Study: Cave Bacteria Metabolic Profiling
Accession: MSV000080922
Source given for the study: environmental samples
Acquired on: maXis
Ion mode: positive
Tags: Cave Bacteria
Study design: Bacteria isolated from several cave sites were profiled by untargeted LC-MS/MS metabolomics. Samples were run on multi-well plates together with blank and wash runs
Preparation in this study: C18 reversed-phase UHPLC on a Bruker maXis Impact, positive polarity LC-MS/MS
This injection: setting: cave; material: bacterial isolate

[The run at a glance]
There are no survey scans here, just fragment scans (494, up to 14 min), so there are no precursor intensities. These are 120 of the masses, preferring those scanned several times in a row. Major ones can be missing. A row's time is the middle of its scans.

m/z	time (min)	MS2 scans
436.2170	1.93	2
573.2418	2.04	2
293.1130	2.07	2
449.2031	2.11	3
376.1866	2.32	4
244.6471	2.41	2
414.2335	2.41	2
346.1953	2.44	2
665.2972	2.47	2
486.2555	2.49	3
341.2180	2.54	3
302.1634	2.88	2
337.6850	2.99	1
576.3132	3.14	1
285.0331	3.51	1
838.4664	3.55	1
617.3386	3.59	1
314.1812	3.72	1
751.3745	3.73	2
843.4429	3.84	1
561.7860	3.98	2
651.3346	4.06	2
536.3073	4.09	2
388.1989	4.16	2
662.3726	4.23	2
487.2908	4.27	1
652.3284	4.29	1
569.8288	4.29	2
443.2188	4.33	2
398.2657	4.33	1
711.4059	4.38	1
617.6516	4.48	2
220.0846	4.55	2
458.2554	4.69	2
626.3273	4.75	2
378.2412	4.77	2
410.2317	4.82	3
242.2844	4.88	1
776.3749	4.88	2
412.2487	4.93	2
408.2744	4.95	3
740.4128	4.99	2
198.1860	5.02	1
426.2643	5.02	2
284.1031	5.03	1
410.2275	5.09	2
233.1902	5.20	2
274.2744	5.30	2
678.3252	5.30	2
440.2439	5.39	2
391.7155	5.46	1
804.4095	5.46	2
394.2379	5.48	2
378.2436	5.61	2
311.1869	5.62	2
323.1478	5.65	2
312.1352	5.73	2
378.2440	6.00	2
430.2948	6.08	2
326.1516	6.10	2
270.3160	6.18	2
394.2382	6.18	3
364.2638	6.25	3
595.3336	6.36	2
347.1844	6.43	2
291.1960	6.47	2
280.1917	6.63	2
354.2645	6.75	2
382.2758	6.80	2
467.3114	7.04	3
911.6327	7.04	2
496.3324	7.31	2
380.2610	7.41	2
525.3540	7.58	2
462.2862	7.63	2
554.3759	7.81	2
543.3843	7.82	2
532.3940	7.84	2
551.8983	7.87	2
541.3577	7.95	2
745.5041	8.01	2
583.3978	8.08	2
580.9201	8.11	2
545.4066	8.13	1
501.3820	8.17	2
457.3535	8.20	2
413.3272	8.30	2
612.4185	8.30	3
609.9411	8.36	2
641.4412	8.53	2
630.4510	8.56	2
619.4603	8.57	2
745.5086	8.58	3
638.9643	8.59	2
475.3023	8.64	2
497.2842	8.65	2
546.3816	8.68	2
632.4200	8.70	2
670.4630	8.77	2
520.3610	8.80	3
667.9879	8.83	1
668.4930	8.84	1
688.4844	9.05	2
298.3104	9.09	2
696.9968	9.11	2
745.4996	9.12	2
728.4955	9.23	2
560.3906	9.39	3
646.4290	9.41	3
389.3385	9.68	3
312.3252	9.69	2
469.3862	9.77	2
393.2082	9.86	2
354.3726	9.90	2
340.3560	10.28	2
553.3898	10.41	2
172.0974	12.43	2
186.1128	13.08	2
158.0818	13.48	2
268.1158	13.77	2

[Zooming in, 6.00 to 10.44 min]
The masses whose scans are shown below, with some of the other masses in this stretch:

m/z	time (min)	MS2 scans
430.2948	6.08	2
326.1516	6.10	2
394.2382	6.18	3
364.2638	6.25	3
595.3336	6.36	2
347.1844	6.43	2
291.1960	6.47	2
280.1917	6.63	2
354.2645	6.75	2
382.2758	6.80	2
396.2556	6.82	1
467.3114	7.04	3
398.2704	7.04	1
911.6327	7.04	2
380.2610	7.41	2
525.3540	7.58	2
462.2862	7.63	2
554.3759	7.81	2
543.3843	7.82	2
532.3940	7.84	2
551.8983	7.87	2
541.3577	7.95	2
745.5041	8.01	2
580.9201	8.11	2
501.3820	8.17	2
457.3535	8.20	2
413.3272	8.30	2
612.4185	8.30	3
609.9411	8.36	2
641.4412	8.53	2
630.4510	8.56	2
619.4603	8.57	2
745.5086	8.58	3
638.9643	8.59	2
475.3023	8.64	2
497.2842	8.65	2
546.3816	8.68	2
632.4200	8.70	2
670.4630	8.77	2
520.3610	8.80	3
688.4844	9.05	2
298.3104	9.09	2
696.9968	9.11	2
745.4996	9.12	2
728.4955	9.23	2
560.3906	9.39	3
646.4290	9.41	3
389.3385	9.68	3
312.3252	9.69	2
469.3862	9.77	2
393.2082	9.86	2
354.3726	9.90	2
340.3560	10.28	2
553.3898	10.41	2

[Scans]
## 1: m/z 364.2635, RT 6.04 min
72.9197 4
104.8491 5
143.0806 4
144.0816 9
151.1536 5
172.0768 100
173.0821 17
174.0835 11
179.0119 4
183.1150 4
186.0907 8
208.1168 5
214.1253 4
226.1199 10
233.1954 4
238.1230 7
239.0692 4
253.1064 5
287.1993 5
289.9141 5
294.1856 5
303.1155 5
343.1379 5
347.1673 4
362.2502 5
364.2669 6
Tentative composition C25H34NO+. Estimated probability 0.58. Likely class: Prenol lipids.
Annotated peaks:
- m/z 364.2669 C25H34NO+ precursor
- m/z 294.1856 C20H24NO+ (loss of C5H10)
- m/z 238.1230 C16H16NO+
- m/z 214.1253 C14H16NO+
- m/z 186.0907 C12H12NO+
- m/z 183.1150 C14H15+
- m/z 172.0768 C11H10NO+
- m/z 144.0816 C10H10N+
Candidates for C25H33NO [M+H]+, with the chance of each:
- CC(C)=CCCC(C)=CCCC(C)=CCc1c(C)[nH]c2ccccc2c1=O: 29%
- C=C1CCC2C(C)(C)CCCC2(C)C1CC=C1C(=O)Nc2ccc(C)cc21: 7%
- C=C1CCC2C(C)(C)CCCC2(C)C1CC=C1C(=O)Nc2c(C)cccc21: 6%
- C=C1CCC2C(C)(C)CCCC2(C)C1CC=C1C(=O)Nc2cc(C)ccc21: 6%
- C=C1CCC2C(C)(C)CCCC2(C)C1CC=C1C(=O)Nc2cccc(C)c21: 5%
- something else: 47%

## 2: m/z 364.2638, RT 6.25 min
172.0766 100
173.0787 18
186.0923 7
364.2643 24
C25H34NO+; most likely C25H33NO as [M+H]+. No structure assigned. Estimated probability 0.76. Likely class: Prenol lipids.
Annotated peaks:
- m/z 364.2643 C25H34NO+ precursor
- m/z 186.0923 C12H12NO+
- m/z 172.0766 C11H10NO+
Candidates for C25H33NO [M+H]+, with the chance of each:
- CC(C)=CCCC(C)=CCCC(C)=CCc1c(C)[nH]c2ccccc2c1=O: 14%
- something else: 86%

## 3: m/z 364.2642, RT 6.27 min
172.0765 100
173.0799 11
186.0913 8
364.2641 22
Ion formula C25H34NO+; adduct and structure open. Estimated probability 0.92. Likely class: Prenol lipids.
Annotated peaks:
- m/z 364.2641 C25H34NO+ precursor
- m/z 186.0913 C12H12NO+
- m/z 172.0765 C11H10NO+

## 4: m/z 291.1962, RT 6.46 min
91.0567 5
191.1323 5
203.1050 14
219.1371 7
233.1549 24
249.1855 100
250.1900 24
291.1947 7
Neutral losses: C2H2O to 249.1855. Candidate ion formulas, none certain: C18H27O3+, score 0.78. If C18H27O3+: fragments: 249.1855 C16H25O2+, 233.1549 C15H21O2+, 219.1371 C14H19O2+, 203.1050 C13H15O2+. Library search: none.

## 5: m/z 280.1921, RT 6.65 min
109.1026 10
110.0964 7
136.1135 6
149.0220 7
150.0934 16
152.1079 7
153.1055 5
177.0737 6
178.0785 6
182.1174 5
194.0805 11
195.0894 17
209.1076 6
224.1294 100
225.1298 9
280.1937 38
C16H26NO3+; most likely C16H25NO3 as [M+H]+. No structure assigned. Estimated probability 0.89.
Annotated peaks:
- m/z 280.1937 C16H26NO3+ precursor
- m/z 224.1294 C12H18NO3+ (loss of C4H8)
- m/z 194.0805 C10H12NO3+ (loss of C6H14)
- m/z 182.1174 C10H16NO2+ (loss of C6H10O)
- m/z 152.1079 C9H14NO+
- m/z 149.0220 C8H5O3+
- m/z 136.1135 C9H14N+
- m/z 110.0964 C7H12N+
- m/z 109.1026 C8H13+

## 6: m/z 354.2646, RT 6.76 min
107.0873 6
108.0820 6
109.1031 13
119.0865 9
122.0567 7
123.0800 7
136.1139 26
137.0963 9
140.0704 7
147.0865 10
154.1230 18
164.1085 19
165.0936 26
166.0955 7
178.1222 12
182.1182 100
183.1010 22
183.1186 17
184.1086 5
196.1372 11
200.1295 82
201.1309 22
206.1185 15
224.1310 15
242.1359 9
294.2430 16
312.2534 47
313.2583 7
Ion formula C20H36NO4+; adduct and structure open. Estimated probability 1.00.
Annotated peaks:
- m/z 312.2534 C18H34NO3+ (loss of C2H2O)
- m/z 294.2430 C18H32NO2+ (loss of C2H4O2)
- m/z 200.1295 C10H18NO3+
- m/z 183.1010 C10H15O3+
- m/z 182.1182 C10H16NO2+
- m/z 178.1222 C11H16NO+
- m/z 164.1085 C10H14NO+
- m/z 154.1230 C9H16NO+
- m/z 140.0704 C7H10NO2+
- m/z 137.0963 C9H13O+
- m/z 136.1139 C9H14N+
- m/z 123.0800 C8H11O+
- m/z 119.0865 C9H11+
- m/z 109.1031 C8H13+
- m/z 108.0820 C7H10N+
- m/z 107.0873 C8H11+

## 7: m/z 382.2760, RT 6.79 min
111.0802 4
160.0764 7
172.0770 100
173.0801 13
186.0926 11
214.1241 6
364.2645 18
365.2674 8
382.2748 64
C25H36NO2+; most likely C25H35NO2 as [M+H]+. No structure assigned. Estimated probability 0.78.
Annotated peaks:
- m/z 382.2748 C25H36NO2+ precursor
- m/z 364.2645 C25H34NO+ (loss of H2O)
- m/z 214.1241 C14H16NO+
- m/z 186.0926 C12H12NO+
- m/z 172.0770 C11H10NO+
- m/z 160.0764 C10H10NO+
- m/z 111.0802 C7H11O+

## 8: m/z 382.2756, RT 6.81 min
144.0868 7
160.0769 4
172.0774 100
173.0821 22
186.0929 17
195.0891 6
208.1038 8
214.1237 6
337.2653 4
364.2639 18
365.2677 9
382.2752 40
C25H36NO2+; most likely C25H35NO2 as [M+H]+. No structure assigned. Estimated probability 0.76.
Annotated peaks:
- m/z 382.2752 C25H36NO2+ precursor
- m/z 364.2639 C25H34NO+ (loss of H2O)
- m/z 214.1237 C14H16NO+
- m/z 186.0929 C12H12NO+
- m/z 172.0774 C11H10NO+
- m/z 160.0769 C10H10NO+

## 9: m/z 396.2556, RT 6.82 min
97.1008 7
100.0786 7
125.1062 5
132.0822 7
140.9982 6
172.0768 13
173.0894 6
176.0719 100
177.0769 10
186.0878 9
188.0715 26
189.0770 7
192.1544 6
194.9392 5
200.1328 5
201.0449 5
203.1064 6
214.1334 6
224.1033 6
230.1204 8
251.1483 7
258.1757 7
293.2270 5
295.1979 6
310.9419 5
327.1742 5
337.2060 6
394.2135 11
Tentative composition C25H34NO3+. Estimated probability 0.60.
Annotated peaks:
- m/z 293.2270 C22H29+
- m/z 230.1204 C14H16NO2+
- m/z 203.1064 C13H15O2+
- m/z 188.0715 C11H10NO2+
- m/z 176.0719 C10H10NO2+
- m/z 172.0768 C11H10NO+
- m/z 132.0822 C9H10N+
- m/z 97.1008 C7H13+
Candidates for C25H33NO3 [M+H]+, with the chance of each:
- Aurachin RE, CC(C)=CC(O)CC(C)=CCCC(C)=CCc1c(C)n(O)c2ccccc2c1=O: 18%
- Cc1cc2c(c3c1CC1(C)C(C)CCC4C(C)(C)C(=O)C(C)CC41O3)CNC2=O: 4%
- CC(C)=CCCC(C)=CCCC(C)=CCC1(O)C(=O)C(C)=[N+]([O-])c2ccccc21: 3%
- something else: 75%

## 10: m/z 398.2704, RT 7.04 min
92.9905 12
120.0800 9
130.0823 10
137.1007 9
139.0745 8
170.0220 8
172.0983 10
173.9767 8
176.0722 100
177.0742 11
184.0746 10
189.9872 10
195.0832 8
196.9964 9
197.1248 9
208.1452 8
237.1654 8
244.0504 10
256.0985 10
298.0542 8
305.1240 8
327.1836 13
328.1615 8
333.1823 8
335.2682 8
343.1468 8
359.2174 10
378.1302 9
Candidate ion formulas, none certain: C22H40NO3S+, score 0.14. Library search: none.

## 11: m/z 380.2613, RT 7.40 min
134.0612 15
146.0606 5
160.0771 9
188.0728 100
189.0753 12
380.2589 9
C25H34NO2+; most likely C25H33NO2 as [M+H]+. No structure assigned. Estimated probability 0.92. Likely class: Prenol lipids.
Annotated peaks:
- m/z 380.2589 C25H34NO2+ precursor
- m/z 188.0728 C11H10NO2+
- m/z 160.0771 C10H10NO+
- m/z 146.0606 C9H8NO+
- m/z 134.0612 C8H8NO+
Candidates for C25H33NO2 [M+H]+, with the chance of each:
- aurachin C, CC(C)=CCCC(C)=CCCC(C)=CCc1c(C)n(O)c2ccccc2c1=O: 24%
- aurachin B, CC(C)=CCCC(C)=CCCC(C)=CCc1c(O)c(C)[n+]([O-])c2ccccc12: 6%
- CC(C)=CCCC(C)=CCCC(C)=CCc1c(C)[nH]c2cccc(O)c2c1=O: 4%
- something else: 66%

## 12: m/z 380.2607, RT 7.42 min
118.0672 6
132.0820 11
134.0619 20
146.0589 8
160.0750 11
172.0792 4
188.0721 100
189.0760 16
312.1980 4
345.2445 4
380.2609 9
C25H34NO2+; most likely C25H33NO2 as [M+H]+. No structure assigned. Estimated probability 0.88. Likely class: Prenol lipids. A better scan would help confirm this.
Annotated peaks:
- m/z 380.2609 C25H34NO2+ precursor
- m/z 312.1980 C20H26NO2+ (loss of C5H8)
- m/z 188.0721 C11H10NO2+
- m/z 160.0750 C10H10NO+
- m/z 146.0589 C9H8NO+
- m/z 134.0619 C8H8NO+
- m/z 132.0820 C9H10N+
Candidates for C25H33NO2 [M+H]+, with the chance of each:
- aurachin C, CC(C)=CCCC(C)=CCCC(C)=CCc1c(C)n(O)c2ccccc2c1=O: 22%
- aurachin B, CC(C)=CCCC(C)=CCCC(C)=CCc1c(O)c(C)[n+]([O-])c2ccccc12: 5%
- CC(C)=CCCC(C)=CCCC(C)=CCc1c(C)[nH]c2cccc(O)c2c1=O: 3%
- something else: 70%

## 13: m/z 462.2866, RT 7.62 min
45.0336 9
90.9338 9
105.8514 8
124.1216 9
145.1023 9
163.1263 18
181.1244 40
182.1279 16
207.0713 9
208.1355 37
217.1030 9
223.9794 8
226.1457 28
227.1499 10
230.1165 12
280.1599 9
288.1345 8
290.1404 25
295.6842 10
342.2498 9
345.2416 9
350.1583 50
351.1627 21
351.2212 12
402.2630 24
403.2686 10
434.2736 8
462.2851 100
Neutral losses: C2H4O2 to 402.2630. By mass alone: 45.0336 C2H5O+. No formula scored well. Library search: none.

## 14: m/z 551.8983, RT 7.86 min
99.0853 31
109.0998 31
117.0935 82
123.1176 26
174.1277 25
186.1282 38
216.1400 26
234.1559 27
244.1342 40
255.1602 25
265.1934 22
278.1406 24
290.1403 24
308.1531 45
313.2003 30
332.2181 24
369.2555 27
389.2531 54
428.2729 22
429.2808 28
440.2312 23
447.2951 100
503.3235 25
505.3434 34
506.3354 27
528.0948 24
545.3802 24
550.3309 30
By mass alone: 123.1176 C9H15+. No formula scored well. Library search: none.

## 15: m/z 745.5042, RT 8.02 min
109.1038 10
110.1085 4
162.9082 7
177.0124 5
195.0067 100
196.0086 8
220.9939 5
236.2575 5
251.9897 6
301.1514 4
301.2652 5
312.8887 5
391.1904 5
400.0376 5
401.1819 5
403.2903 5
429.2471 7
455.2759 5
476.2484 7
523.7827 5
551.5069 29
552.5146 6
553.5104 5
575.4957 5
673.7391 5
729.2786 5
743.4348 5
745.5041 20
Tentative composition C38H75NaO10P+.

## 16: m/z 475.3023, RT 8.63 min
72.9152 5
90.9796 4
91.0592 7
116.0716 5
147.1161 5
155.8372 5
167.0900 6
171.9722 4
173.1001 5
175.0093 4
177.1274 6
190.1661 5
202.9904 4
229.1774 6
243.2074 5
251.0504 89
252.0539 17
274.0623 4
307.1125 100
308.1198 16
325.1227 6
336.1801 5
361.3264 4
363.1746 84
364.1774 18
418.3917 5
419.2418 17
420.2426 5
C28H44O4P+; most likely C28H43O4P as [M+H]+. No structure assigned. A better scan would help confirm this. Estimated probability 0.82.
Annotated peaks:
- m/z 363.1746 C20H28O4P+
- m/z 307.1125 C16H20O4P+
- m/z 177.1274 C12H17O+
- m/z 147.1161 C11H15+

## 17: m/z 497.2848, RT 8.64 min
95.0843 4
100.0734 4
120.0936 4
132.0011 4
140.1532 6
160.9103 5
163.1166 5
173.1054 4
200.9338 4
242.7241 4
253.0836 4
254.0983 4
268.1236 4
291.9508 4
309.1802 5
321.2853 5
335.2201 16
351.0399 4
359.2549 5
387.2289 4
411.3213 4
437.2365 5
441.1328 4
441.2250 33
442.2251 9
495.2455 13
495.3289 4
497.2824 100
Appears at about the same time as scan 16, and together they fit one molecule, C28H43O4P, as [M+H]+ there and [M+Na]+ here. That would make the ion C28H43NaO4P+.

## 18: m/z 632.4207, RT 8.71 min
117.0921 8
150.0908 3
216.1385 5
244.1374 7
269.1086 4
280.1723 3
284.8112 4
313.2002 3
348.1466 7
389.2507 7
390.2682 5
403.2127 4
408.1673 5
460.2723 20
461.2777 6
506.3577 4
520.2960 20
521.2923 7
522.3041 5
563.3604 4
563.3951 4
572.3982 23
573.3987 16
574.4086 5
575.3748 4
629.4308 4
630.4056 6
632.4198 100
Neutral losses: C2H4O2 to 572.3982. No formula scored well. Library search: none.

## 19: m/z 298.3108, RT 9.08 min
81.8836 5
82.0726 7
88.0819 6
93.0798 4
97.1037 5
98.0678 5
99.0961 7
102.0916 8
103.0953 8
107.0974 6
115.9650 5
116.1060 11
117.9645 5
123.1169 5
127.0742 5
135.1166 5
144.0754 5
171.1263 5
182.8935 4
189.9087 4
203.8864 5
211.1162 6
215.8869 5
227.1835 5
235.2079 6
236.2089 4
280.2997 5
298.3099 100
Tentative composition C19H40NO+.

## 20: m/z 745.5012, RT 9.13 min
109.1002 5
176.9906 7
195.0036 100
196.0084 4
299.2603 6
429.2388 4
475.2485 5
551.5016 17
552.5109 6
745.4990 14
Tentative composition C38H75NaO10P+.
Annotated peaks:
- m/z 745.4990 C38H75NaO10P+ precursor
- m/z 429.2388 C20H39NaO6P+
- m/z 299.2603 C18H35O3+

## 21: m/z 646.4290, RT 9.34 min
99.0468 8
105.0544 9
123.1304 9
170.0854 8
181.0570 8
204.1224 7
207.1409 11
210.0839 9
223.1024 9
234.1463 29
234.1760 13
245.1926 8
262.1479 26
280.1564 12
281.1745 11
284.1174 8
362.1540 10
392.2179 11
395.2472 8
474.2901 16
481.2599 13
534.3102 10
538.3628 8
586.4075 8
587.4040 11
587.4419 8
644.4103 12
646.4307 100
Neutral losses: C2H4O2 to 586.4075. By mass alone: 105.0544 C4H9O3+. No formula scored well. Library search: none.

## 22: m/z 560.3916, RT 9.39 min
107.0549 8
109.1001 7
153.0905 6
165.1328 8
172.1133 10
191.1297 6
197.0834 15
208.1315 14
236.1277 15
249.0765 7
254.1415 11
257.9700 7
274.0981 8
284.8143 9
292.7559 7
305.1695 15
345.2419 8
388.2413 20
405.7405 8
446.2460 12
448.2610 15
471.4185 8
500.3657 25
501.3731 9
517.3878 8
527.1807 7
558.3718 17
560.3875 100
Tentative composition C31H55NNaO6+. A better scan would help confirm this.

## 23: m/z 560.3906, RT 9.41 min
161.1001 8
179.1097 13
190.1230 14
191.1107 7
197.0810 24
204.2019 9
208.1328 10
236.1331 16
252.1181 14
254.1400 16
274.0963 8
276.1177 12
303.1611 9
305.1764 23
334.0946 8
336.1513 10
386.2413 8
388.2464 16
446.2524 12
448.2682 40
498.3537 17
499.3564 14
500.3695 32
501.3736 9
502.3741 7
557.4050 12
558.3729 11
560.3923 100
C31H55NNaO6+; most likely C31H55NO6 as [M+Na]+. No structure assigned. A better scan would help confirm this. Estimated probability 0.73.
Annotated peaks:
- m/z 560.3923 C31H55NNaO6+ precursor
- m/z 500.3695 C29H51NNaO4+ (loss of C2H4O2)
- m/z 448.2682 C23H39NNaO6+
- m/z 446.2524 C23H37NNaO6+
- m/z 388.2464 C21H35NNaO4+
- m/z 305.1764 C18H25O4+
- m/z 303.1611 C18H23O4+
- m/z 276.1177 C13H19NNaO4+
- m/z 254.1400 C13H20NO4+
- m/z 252.1181 C11H19NNaO4+
- m/z 197.0810 C10H13O4+
- m/z 190.1230 C12H16NO+

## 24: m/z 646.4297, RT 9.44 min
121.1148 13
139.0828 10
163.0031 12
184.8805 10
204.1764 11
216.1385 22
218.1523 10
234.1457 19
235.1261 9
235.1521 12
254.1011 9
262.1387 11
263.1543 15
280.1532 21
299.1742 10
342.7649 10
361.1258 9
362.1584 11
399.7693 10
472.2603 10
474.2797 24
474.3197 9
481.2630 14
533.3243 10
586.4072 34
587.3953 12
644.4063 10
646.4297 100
Neutral losses: C2H4O2 to 586.4072. No formula scored well. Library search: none.

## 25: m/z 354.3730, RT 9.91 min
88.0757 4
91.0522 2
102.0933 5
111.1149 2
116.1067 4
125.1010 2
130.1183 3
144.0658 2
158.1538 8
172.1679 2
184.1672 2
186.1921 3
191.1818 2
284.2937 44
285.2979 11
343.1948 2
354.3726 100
C23H48NO+; most likely C23H47NO as [M+H]+. No structure assigned. Estimated probability 0.94. Likely class: Fatty Acyls.
Annotated peaks:
- m/z 354.3726 C23H48NO+ precursor
- m/z 284.2937 C18H38NO+ (loss of C5H10)
- m/z 191.1818 C14H23+
- m/z 172.1679 C10H22NO+
- m/z 158.1538 C9H20NO+
- m/z 116.1067 C6H14NO+
- m/z 102.0933 C5H12NO+
- m/z 88.0757 C4H10NO+
Candidates for C23H47NO [M+H]+, with the chance of each:
- amylamine-C18:0, CCCCCCCCCCCCCCCCCC(=O)NCCCCC: 23%
- N-(3-methylbutyl)octadecanamide, CCCCCCCCCCCCCCCCCC(=O)NCCC(C)C: 13%
- CCCCCCCCCCCCCCCCCC(=O)NCC(C)CC (in silico): 9%
- something else: 55%

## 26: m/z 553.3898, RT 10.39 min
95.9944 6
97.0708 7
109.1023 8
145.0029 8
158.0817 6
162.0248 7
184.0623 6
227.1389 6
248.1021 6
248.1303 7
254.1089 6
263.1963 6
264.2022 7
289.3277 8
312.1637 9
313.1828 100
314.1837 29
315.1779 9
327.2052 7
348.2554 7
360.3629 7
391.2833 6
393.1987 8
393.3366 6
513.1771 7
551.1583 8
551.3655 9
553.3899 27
Tentative composition C30H58NaO5S+. A better scan would help confirm this. Estimated probability 0.68.
Annotated peaks:
- m/z 553.3899 C30H58NaO5S+ precursor
- m/z 263.1963 C15H28NaO2+
- m/z 109.1023 C8H13+
Candidates for C30H58O5S [M+Na]+, with the chance of each:
- Didodecyl 3,3'-sulphinylbispropionate, CCCCCCCCCCCCOC(=O)CC[S+]([O-])CCC(=O)OCCCCCCCCCCCC: 24%
- something else: 76%

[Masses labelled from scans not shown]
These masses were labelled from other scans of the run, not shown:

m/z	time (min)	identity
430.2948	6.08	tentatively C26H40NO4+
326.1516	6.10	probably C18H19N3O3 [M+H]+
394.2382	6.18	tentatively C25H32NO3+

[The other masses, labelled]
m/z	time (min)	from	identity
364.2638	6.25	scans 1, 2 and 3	probably C25H33NO [M+H]+
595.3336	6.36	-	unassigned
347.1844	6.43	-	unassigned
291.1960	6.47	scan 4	unassigned
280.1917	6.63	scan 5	probably C16H25NO3 [M+H]+
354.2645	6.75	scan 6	C20H36NO4+
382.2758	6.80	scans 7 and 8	probably C25H35NO2 [M+H]+
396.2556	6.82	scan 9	tentatively C25H34NO3+
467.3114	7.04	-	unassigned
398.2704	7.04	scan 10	unassigned
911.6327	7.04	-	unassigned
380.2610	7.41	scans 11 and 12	probably C25H33NO2 [M+H]+
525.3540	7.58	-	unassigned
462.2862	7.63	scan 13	unassigned
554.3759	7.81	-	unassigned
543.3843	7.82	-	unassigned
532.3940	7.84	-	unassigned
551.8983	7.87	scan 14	unassigned
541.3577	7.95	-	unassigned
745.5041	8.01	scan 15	tentatively C38H75NaO10P+
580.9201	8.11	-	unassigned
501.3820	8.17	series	probably an ethoxylated polymer, in a series 44.026 Da apart in neutral mass
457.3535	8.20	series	probably an ethoxylated polymer, in a series 44.026 Da apart in neutral mass
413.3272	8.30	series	probably an ethoxylated polymer, in a series 44.026 Da apart in neutral mass
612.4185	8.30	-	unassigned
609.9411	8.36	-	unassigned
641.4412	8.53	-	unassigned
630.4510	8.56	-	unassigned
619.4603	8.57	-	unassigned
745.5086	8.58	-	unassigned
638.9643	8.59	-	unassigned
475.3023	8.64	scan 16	probably C28H43O4P [M+H]+
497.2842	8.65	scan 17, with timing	probably [M+Na]+ of the molecule that gives 475.3023 (C28H43O4P)
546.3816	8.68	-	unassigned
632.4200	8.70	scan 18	unassigned
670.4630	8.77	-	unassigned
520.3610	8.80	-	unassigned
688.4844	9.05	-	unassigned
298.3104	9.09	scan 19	tentatively C19H40NO+
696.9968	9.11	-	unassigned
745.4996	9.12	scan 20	tentatively C38H75NaO10P+
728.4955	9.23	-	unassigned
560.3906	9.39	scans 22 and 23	probably C31H55NO6 [M+Na]+
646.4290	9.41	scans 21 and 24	unassigned
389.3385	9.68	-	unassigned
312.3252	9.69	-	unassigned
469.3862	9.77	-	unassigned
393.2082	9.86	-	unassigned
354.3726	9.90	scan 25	probably C23H47NO [M+H]+
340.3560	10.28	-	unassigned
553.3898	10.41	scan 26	tentatively C30H58NaO5S+

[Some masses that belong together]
- At 8.64 min, 2 masses probably come from one molecule, C28H43O4P: 475.3023 [M+H]+ and 497.2842 [M+Na]+.